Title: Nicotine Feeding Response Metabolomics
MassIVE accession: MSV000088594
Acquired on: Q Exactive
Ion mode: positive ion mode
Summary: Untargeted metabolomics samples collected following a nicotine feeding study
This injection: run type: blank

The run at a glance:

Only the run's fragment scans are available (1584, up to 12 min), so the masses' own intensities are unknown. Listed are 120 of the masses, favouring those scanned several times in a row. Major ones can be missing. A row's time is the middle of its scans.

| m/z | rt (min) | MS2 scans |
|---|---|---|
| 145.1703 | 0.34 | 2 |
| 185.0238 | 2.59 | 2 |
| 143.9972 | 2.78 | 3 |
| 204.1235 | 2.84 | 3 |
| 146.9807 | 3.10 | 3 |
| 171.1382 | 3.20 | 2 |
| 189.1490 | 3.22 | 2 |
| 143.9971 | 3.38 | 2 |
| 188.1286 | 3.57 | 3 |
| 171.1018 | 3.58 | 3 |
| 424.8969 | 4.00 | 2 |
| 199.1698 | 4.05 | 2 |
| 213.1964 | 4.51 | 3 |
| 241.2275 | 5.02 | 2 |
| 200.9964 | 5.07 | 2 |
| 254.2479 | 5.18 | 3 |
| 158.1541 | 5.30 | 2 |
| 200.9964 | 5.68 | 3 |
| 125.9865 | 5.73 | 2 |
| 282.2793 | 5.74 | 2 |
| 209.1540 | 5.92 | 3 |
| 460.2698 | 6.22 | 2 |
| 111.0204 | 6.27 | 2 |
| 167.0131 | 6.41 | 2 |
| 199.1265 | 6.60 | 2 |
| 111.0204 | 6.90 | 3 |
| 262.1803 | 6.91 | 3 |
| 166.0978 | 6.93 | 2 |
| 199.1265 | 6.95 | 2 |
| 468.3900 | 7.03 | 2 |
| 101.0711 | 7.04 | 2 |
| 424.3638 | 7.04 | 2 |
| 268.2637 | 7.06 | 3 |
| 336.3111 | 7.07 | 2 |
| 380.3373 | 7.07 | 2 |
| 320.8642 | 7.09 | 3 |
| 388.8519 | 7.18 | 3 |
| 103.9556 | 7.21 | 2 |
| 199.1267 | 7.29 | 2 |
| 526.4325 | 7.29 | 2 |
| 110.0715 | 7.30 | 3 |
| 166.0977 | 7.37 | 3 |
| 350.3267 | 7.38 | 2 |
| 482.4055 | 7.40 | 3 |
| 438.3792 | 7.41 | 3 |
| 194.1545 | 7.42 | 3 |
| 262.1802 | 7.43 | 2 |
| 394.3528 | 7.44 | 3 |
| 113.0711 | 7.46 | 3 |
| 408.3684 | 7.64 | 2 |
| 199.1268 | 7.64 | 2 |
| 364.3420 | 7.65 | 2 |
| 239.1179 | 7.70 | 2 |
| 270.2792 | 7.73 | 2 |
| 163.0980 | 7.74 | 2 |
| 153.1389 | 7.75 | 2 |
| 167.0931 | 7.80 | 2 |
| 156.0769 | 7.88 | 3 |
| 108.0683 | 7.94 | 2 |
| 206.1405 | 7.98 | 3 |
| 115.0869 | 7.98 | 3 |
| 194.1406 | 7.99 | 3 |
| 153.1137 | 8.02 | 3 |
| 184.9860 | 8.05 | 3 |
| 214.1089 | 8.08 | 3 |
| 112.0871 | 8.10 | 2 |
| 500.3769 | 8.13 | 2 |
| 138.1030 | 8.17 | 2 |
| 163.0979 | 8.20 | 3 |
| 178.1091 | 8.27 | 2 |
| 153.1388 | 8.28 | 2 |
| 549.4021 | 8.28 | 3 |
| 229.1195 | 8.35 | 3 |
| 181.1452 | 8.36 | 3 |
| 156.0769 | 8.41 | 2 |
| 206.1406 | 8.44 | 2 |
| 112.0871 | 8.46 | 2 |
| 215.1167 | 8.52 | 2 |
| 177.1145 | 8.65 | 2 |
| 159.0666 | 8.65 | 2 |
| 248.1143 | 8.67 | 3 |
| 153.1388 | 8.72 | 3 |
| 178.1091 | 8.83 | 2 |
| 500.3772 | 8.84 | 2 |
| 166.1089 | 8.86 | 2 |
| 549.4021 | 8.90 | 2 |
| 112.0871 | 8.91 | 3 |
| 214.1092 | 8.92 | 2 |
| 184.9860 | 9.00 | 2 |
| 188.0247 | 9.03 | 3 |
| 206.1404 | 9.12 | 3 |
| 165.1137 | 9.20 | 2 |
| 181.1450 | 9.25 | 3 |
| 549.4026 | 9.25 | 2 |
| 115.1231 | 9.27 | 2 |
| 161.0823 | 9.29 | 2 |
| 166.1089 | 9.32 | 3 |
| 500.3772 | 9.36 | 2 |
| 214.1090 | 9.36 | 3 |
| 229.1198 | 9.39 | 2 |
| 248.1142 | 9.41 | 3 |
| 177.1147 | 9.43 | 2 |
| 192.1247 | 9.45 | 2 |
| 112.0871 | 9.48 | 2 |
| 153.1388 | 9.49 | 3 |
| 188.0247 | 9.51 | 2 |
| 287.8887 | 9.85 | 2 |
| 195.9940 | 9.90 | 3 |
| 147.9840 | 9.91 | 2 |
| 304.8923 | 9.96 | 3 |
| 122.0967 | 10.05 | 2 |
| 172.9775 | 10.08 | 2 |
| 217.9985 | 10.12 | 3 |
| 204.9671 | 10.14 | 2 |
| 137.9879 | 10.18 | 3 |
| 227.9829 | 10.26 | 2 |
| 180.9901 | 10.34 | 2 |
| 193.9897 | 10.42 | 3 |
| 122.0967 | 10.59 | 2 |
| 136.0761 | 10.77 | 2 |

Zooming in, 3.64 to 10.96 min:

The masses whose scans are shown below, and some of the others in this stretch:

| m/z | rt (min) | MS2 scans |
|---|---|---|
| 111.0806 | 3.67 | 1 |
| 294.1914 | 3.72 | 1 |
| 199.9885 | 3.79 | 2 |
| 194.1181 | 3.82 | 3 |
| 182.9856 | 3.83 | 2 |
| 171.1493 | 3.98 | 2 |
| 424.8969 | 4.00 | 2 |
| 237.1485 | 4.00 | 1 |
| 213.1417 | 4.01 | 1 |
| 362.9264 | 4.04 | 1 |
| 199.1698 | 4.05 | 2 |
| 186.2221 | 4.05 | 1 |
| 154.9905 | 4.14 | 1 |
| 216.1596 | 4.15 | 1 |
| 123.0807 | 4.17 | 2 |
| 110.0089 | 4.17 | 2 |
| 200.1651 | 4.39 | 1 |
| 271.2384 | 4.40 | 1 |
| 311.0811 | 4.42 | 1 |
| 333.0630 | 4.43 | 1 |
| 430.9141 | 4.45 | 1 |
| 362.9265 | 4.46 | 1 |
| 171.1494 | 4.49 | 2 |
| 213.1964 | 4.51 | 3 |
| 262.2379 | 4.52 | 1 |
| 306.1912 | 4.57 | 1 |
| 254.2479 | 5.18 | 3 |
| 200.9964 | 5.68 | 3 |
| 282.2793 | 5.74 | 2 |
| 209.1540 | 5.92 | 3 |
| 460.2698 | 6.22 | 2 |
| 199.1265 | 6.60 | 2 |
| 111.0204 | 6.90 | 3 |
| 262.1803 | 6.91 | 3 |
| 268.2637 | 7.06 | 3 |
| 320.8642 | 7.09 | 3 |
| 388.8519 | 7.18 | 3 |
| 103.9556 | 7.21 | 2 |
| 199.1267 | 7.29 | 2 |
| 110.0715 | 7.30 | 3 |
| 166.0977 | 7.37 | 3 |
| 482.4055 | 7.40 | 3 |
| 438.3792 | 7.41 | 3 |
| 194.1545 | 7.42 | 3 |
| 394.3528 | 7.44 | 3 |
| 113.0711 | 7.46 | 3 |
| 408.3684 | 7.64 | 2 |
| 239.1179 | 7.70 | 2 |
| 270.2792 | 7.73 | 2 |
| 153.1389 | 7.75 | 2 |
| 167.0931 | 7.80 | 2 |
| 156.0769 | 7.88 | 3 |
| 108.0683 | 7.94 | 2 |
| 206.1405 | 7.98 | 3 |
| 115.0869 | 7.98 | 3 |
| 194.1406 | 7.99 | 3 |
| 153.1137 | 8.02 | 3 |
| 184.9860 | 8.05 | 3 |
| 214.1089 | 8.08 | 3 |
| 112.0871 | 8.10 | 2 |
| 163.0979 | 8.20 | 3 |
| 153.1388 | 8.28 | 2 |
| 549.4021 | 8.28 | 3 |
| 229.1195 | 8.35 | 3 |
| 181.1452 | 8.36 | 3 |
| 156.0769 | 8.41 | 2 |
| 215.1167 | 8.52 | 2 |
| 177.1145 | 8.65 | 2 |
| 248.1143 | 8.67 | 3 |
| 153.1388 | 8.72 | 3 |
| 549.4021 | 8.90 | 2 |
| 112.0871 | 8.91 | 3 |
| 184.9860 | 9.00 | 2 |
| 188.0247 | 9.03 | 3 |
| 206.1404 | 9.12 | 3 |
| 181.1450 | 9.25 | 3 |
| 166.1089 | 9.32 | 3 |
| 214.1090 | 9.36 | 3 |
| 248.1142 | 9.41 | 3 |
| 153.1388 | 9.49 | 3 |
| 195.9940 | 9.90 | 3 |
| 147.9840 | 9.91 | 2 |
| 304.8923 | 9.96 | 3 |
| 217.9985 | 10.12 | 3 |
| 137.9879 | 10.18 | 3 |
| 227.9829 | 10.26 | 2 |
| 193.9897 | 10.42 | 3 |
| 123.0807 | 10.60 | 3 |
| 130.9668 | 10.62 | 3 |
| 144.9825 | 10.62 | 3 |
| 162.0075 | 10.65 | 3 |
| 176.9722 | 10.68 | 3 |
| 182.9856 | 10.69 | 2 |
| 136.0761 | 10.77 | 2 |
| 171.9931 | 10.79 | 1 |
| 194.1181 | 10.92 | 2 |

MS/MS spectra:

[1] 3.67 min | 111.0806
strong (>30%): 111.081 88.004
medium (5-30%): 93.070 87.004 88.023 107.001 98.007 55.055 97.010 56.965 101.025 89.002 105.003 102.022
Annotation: Ion C7H11O+, likely [M+H]+ of C7H10O; structure open.

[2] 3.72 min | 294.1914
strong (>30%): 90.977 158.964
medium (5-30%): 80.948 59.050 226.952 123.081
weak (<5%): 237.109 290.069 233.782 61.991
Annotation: Reads as inorganic or metal-containing ion.

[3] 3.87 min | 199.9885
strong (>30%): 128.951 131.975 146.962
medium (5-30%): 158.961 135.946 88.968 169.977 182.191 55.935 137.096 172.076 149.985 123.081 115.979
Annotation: Reads as inorganic or metal-containing ion.

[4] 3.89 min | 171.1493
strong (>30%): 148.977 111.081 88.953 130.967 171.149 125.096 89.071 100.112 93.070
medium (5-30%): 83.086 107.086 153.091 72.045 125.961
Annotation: Tentative composition C9H19N2O+.
Annotated peaks: 72.045 C3H6NO+ | 83.086 C6H11+ | 89.071 C3H9N2O+ | 93.070 C7H9+ | 100.112 C6H14N+ | 107.086 C8H11+ | 111.081 C7H11O+ | 125.096 C8H13O+ | 171.149 C9H19N2O+ precursor
Structure candidates for C9H18N2O [M+H]+, most likely first: 1-Cyclohexyl-3-ethylurea, CCNC(=O)NC1CCCCC1, p=0.11 | none of these, p=0.89

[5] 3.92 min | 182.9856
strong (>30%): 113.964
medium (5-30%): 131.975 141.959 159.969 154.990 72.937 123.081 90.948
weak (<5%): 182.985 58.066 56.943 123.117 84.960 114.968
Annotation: Reads as inorganic or metal-containing ion.

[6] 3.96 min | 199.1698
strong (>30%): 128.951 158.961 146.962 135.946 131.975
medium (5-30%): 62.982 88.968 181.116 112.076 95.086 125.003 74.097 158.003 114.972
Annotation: Ion C12H23O2+, likely [M+H]+ of C12H22O2; structure open. Some main peaks are unassigned, so the spectrum may be mixed.

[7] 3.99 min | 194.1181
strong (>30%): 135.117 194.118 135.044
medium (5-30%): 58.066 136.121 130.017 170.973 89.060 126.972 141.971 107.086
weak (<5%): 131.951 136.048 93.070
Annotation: Tentative composition C11H16NO2+.
Annotated peaks: 58.066 C3H8N+ | 93.070 C7H9+ | 107.086 C8H11+ | 135.044 C8H7O2+ | 135.117 C10H15+ | 194.118 C11H16NO2+ precursor

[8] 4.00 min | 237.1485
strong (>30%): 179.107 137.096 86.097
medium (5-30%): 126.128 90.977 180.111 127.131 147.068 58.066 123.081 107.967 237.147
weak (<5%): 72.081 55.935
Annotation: By mass alone: 137.096 C9H13O+, 126.128 C8H16N+, 123.081 C8H11O+, 86.097 C5H12N+, 58.066 C3H8N+. Formula: undetermined. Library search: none.

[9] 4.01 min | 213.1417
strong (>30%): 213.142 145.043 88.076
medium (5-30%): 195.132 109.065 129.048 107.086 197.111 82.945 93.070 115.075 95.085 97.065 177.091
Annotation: Precursor loses H2O to 195.132. By mass alone: 107.086 C8H11+, 95.085 C7H11+, 93.070 C7H9+. Formula: undetermined. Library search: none.

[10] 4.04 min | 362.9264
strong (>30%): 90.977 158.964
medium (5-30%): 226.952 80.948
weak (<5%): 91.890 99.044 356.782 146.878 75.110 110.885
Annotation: Reads as salt cluster ion.

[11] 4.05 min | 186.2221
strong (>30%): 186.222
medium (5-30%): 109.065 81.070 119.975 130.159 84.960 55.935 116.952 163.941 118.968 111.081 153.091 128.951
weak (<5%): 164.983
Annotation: Tentative composition C12H28N+. A better scan would help confirm this.

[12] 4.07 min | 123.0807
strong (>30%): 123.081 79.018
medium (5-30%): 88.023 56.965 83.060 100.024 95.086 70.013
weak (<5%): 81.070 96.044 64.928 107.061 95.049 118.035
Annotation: Ion C8H11O+, likely [M+H]+ of C8H10O; structure open.

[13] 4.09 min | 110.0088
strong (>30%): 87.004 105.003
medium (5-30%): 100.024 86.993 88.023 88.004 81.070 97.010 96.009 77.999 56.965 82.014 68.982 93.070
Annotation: Reads as magnesium adduct ion (MgC3H4NO2+).

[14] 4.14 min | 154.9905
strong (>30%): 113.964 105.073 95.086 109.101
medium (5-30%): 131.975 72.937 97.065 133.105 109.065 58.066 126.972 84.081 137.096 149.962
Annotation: Reads as iron adduct ion (FeC4H7N2O+).

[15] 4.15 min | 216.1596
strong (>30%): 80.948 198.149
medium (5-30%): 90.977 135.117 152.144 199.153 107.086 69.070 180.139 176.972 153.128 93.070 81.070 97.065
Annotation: Composition C11H22NO3+; not identified further.
Annotated peaks: 69.070 C5H9+ | 81.070 C6H9+ | 93.070 C7H9+ | 97.065 C6H9O+ | 107.086 C8H11+ | 135.117 C10H15+ | 152.144 C10H18N+ | 153.128 C10H17O+ | 180.139 C11H18NO+ | 198.149 C11H20NO2+

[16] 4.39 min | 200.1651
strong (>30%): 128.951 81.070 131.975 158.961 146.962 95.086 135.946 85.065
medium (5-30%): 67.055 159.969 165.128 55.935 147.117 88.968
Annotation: Tentative composition C11H22NO2+. Some main peaks are unassigned, so the spectrum may be mixed.

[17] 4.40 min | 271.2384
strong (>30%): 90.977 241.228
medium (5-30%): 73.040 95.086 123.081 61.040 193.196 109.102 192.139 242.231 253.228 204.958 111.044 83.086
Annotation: Precursor loses H2O to 253.228, CH2O to 241.228. By mass alone: 109.102 C8H13+, 95.086 C7H11+, 83.086 C6H11+, 73.040 C2H5N2O+. Formula: undetermined. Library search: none.

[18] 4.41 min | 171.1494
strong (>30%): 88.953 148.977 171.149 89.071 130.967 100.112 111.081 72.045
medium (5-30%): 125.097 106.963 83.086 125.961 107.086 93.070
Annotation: Tentative composition C9H19N2O+.

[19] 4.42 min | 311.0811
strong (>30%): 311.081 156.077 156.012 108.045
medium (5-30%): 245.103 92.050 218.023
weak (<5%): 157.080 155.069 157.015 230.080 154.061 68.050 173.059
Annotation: Neutral formula C12H14N4O4S ([M+H]+); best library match Sulfadimethoxine, SMILES O=S(=O)(Nc1cc(OC)nc(OC)n1)c1ccc(N)cc1. Could also be Sulfadoxine (COc1ncnc(NS(=O)(=O)c2ccc(N)cc2)c1OC). Compound class: Benzenoids > Benzene and substituted derivatives.
Annotated peaks: 92.050 C6H6N+ | 108.045 C6H6NO+ | 154.061 C6H8N3O2+ | 156.012 C6H6NO2S+ | 156.077 C6H10N3O2+ | 218.023 C6H8N3O4S+ | 245.103 C12H13N4O2+ | 311.081 C12H15N4O4S+ precursor

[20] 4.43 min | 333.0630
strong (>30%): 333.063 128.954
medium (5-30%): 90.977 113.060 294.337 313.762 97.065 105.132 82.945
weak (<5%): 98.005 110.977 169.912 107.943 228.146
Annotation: Comes out with scan 19, and the two masses fit one molecule, C12H14N4O4S, as [M+H]+ there and [M+Na]+ here. The ion is then C12H14N4NaO4S+.

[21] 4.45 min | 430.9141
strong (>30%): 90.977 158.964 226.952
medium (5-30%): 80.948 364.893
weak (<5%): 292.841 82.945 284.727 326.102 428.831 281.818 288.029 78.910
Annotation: Reads as salt cluster ion.

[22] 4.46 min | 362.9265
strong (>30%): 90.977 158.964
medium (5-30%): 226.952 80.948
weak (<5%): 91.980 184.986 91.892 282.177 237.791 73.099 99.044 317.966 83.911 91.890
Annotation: Reads as salt cluster ion.

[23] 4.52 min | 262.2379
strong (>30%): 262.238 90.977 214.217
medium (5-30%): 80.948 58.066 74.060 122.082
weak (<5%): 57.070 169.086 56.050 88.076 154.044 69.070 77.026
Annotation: Composition C14H32NO3+; not identified further.

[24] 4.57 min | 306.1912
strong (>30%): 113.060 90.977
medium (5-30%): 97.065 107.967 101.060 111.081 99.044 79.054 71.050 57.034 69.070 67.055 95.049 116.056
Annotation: Tentative composition C14H28NO6+.
Annotated peaks: 57.034 C3H5O+ | 67.055 C5H7+ | 69.070 C5H9+ | 71.050 C4H7O+ | 79.054 C6H7+ | 95.049 C6H7O+ | 97.065 C6H9O+ | 99.044 C5H7O2+ | 101.060 C5H9O2+ | 111.081 C7H11O+ | 113.060 C6H9O2+

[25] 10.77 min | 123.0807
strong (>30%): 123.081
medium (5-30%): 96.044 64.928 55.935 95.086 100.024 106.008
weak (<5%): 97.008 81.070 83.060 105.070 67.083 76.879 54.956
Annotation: Composition C8H11O+; not identified further. A better scan would help confirm this.

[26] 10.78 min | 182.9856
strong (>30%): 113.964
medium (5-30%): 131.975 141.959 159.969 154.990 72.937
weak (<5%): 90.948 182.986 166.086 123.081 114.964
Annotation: Reads as inorganic or metal-containing ion.

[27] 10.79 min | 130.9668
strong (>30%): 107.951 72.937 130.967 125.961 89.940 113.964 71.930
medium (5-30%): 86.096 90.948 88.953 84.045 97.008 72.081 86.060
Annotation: Reads as iron adduct ion (FeC2H5NO2+).

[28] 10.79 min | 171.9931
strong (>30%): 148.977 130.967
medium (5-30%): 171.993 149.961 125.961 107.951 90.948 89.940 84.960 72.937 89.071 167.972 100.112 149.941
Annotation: Reads as inorganic or metal-containing ion.

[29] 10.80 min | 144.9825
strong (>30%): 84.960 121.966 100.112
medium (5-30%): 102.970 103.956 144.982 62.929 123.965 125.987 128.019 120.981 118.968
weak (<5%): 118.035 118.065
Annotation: Reads as inorganic or metal-containing ion.

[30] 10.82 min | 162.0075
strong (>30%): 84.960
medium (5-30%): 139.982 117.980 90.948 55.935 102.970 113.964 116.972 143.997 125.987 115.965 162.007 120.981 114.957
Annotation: Reads as inorganic or metal-containing ion.

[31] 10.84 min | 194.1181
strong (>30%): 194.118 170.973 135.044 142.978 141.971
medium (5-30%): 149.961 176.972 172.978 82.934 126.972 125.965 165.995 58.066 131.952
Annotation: Tentative composition C11H16NO2+. Some main peaks are unassigned, so the spectrum may be mixed.

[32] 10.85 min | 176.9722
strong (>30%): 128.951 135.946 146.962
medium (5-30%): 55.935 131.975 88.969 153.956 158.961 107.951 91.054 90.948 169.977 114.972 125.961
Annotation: Reads as inorganic or metal-containing ion.

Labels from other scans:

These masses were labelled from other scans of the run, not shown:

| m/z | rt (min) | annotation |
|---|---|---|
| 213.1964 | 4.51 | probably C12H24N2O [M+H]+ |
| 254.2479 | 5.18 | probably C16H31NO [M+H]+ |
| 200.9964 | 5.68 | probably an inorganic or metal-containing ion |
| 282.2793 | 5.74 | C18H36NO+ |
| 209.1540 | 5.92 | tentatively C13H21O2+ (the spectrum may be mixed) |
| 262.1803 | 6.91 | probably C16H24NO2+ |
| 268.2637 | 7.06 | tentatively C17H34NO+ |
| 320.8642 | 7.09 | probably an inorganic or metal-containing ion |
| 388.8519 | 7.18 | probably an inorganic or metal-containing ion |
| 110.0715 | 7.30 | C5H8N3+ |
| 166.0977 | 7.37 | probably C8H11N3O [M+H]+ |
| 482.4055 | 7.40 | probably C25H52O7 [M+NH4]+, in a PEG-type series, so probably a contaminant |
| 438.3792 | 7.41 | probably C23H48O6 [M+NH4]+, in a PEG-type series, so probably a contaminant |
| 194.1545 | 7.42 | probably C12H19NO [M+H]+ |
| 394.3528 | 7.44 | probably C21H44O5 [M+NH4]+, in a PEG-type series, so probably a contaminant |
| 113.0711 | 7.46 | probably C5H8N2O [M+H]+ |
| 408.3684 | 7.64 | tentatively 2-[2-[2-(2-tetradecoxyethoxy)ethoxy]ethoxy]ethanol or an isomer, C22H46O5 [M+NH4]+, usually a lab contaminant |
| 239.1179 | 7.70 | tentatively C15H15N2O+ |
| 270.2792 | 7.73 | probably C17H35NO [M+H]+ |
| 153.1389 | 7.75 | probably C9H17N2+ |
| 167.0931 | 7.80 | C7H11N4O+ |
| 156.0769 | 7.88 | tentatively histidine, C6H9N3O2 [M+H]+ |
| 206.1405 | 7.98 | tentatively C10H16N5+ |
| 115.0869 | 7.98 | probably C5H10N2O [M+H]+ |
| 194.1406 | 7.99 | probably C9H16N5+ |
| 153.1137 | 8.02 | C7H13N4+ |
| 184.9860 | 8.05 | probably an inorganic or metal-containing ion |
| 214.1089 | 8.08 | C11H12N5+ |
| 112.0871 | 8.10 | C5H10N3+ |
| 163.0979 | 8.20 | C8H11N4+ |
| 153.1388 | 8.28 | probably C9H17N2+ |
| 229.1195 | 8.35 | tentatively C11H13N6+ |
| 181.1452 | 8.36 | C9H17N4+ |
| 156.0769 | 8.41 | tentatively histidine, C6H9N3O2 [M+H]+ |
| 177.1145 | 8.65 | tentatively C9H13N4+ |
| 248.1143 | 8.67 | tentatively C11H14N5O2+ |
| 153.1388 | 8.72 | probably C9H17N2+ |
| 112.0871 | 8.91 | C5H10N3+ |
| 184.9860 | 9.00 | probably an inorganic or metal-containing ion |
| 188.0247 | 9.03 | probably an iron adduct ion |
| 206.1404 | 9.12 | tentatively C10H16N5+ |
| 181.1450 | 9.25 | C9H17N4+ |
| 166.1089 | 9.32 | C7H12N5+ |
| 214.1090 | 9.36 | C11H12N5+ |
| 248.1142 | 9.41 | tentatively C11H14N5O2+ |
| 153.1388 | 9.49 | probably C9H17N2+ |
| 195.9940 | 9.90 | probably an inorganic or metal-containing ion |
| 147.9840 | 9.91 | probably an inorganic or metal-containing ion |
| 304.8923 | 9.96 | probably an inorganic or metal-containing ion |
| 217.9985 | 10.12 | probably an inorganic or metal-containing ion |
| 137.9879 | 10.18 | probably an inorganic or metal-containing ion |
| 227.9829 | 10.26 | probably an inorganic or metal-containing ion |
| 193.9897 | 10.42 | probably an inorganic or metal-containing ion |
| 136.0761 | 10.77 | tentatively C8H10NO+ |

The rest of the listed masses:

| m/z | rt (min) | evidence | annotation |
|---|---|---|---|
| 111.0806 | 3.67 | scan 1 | probably C7H10O [M+H]+ |
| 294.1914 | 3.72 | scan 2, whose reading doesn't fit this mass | not assigned |
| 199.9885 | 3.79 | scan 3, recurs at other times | probably an inorganic or metal-containing ion (perhaps background, or a peak's tail) |
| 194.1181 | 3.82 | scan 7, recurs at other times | tentatively C11H16NO2+ (perhaps background, or a peak's tail) |
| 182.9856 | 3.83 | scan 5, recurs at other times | probably an inorganic or metal-containing ion (perhaps background, or a peak's tail) |
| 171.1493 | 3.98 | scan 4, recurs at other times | tentatively C9H19N2O+ (perhaps background, or a peak's tail) |
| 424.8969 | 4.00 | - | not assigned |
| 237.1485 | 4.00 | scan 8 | not assigned |
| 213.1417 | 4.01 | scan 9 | not assigned |
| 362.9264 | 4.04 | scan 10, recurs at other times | probably a salt cluster ion (perhaps background, or a peak's tail) |
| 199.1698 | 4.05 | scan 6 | probably C12H22O2 [M+H]+ (the spectrum may be mixed) |
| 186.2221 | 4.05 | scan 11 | tentatively C12H28N+ |
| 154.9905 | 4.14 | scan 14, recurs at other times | probably an iron adduct ion (perhaps background, or a peak's tail) |
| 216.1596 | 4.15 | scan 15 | C11H22NO3+ |
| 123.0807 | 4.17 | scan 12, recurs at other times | probably C8H10O [M+H]+ (perhaps background, or a peak's tail) |
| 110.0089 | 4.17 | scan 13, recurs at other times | probably a magnesium adduct ion (perhaps background, or a peak's tail) |
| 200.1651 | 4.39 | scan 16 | tentatively C11H22NO2+ (the spectrum may be mixed) |
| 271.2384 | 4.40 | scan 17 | not assigned |
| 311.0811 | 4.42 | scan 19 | putatively Sulfadimethoxine or an isomer, C12H14N4O4S [M+H]+, often an added standard |
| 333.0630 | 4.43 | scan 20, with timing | probably [M+Na]+ of the molecule that gives 311.0811 (putatively Sulfadimethoxine or an isomer), often an added standard |
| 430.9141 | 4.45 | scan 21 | probably a salt cluster ion |
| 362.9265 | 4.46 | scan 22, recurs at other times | probably a salt cluster ion (perhaps background, or a peak's tail) |
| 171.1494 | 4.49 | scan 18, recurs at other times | tentatively C9H19N2O+ (perhaps background, or a peak's tail) |
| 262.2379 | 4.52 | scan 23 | probably C14H32NO3+ |
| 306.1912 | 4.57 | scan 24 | tentatively C14H28NO6+ |
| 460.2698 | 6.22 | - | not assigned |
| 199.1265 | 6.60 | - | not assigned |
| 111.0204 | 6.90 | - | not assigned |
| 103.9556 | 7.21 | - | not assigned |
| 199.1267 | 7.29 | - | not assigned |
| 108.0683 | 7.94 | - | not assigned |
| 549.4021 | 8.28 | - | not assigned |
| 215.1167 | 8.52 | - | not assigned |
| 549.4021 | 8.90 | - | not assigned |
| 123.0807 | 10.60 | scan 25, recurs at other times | probably C8H11O+ (perhaps background, or a peak's tail) |
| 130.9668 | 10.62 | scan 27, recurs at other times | probably an iron adduct ion (perhaps background, or a peak's tail) |
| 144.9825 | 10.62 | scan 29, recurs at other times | probably an inorganic or metal-containing ion (perhaps background, or a peak's tail) |
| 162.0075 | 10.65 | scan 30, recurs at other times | probably an inorganic or metal-containing ion (perhaps background, or a peak's tail) |
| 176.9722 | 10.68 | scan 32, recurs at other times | probably an inorganic or metal-containing ion (perhaps background, or a peak's tail) |
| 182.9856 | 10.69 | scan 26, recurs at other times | probably an inorganic or metal-containing ion (perhaps background, or a peak's tail) |
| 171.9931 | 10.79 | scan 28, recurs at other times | probably an inorganic or metal-containing ion (perhaps background, or a peak's tail) |
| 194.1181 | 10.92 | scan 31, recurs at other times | tentatively C11H16NO2+ (the spectrum may be mixed) (perhaps background, or a peak's tail) |

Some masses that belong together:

- At 4.42 min, 2 masses probably come from one molecule, putatively Sulfadimethoxine or an isomer (C12H14N4O4S), often an added standard: 311.0811 [M+H]+ and 333.0630 [M+Na]+.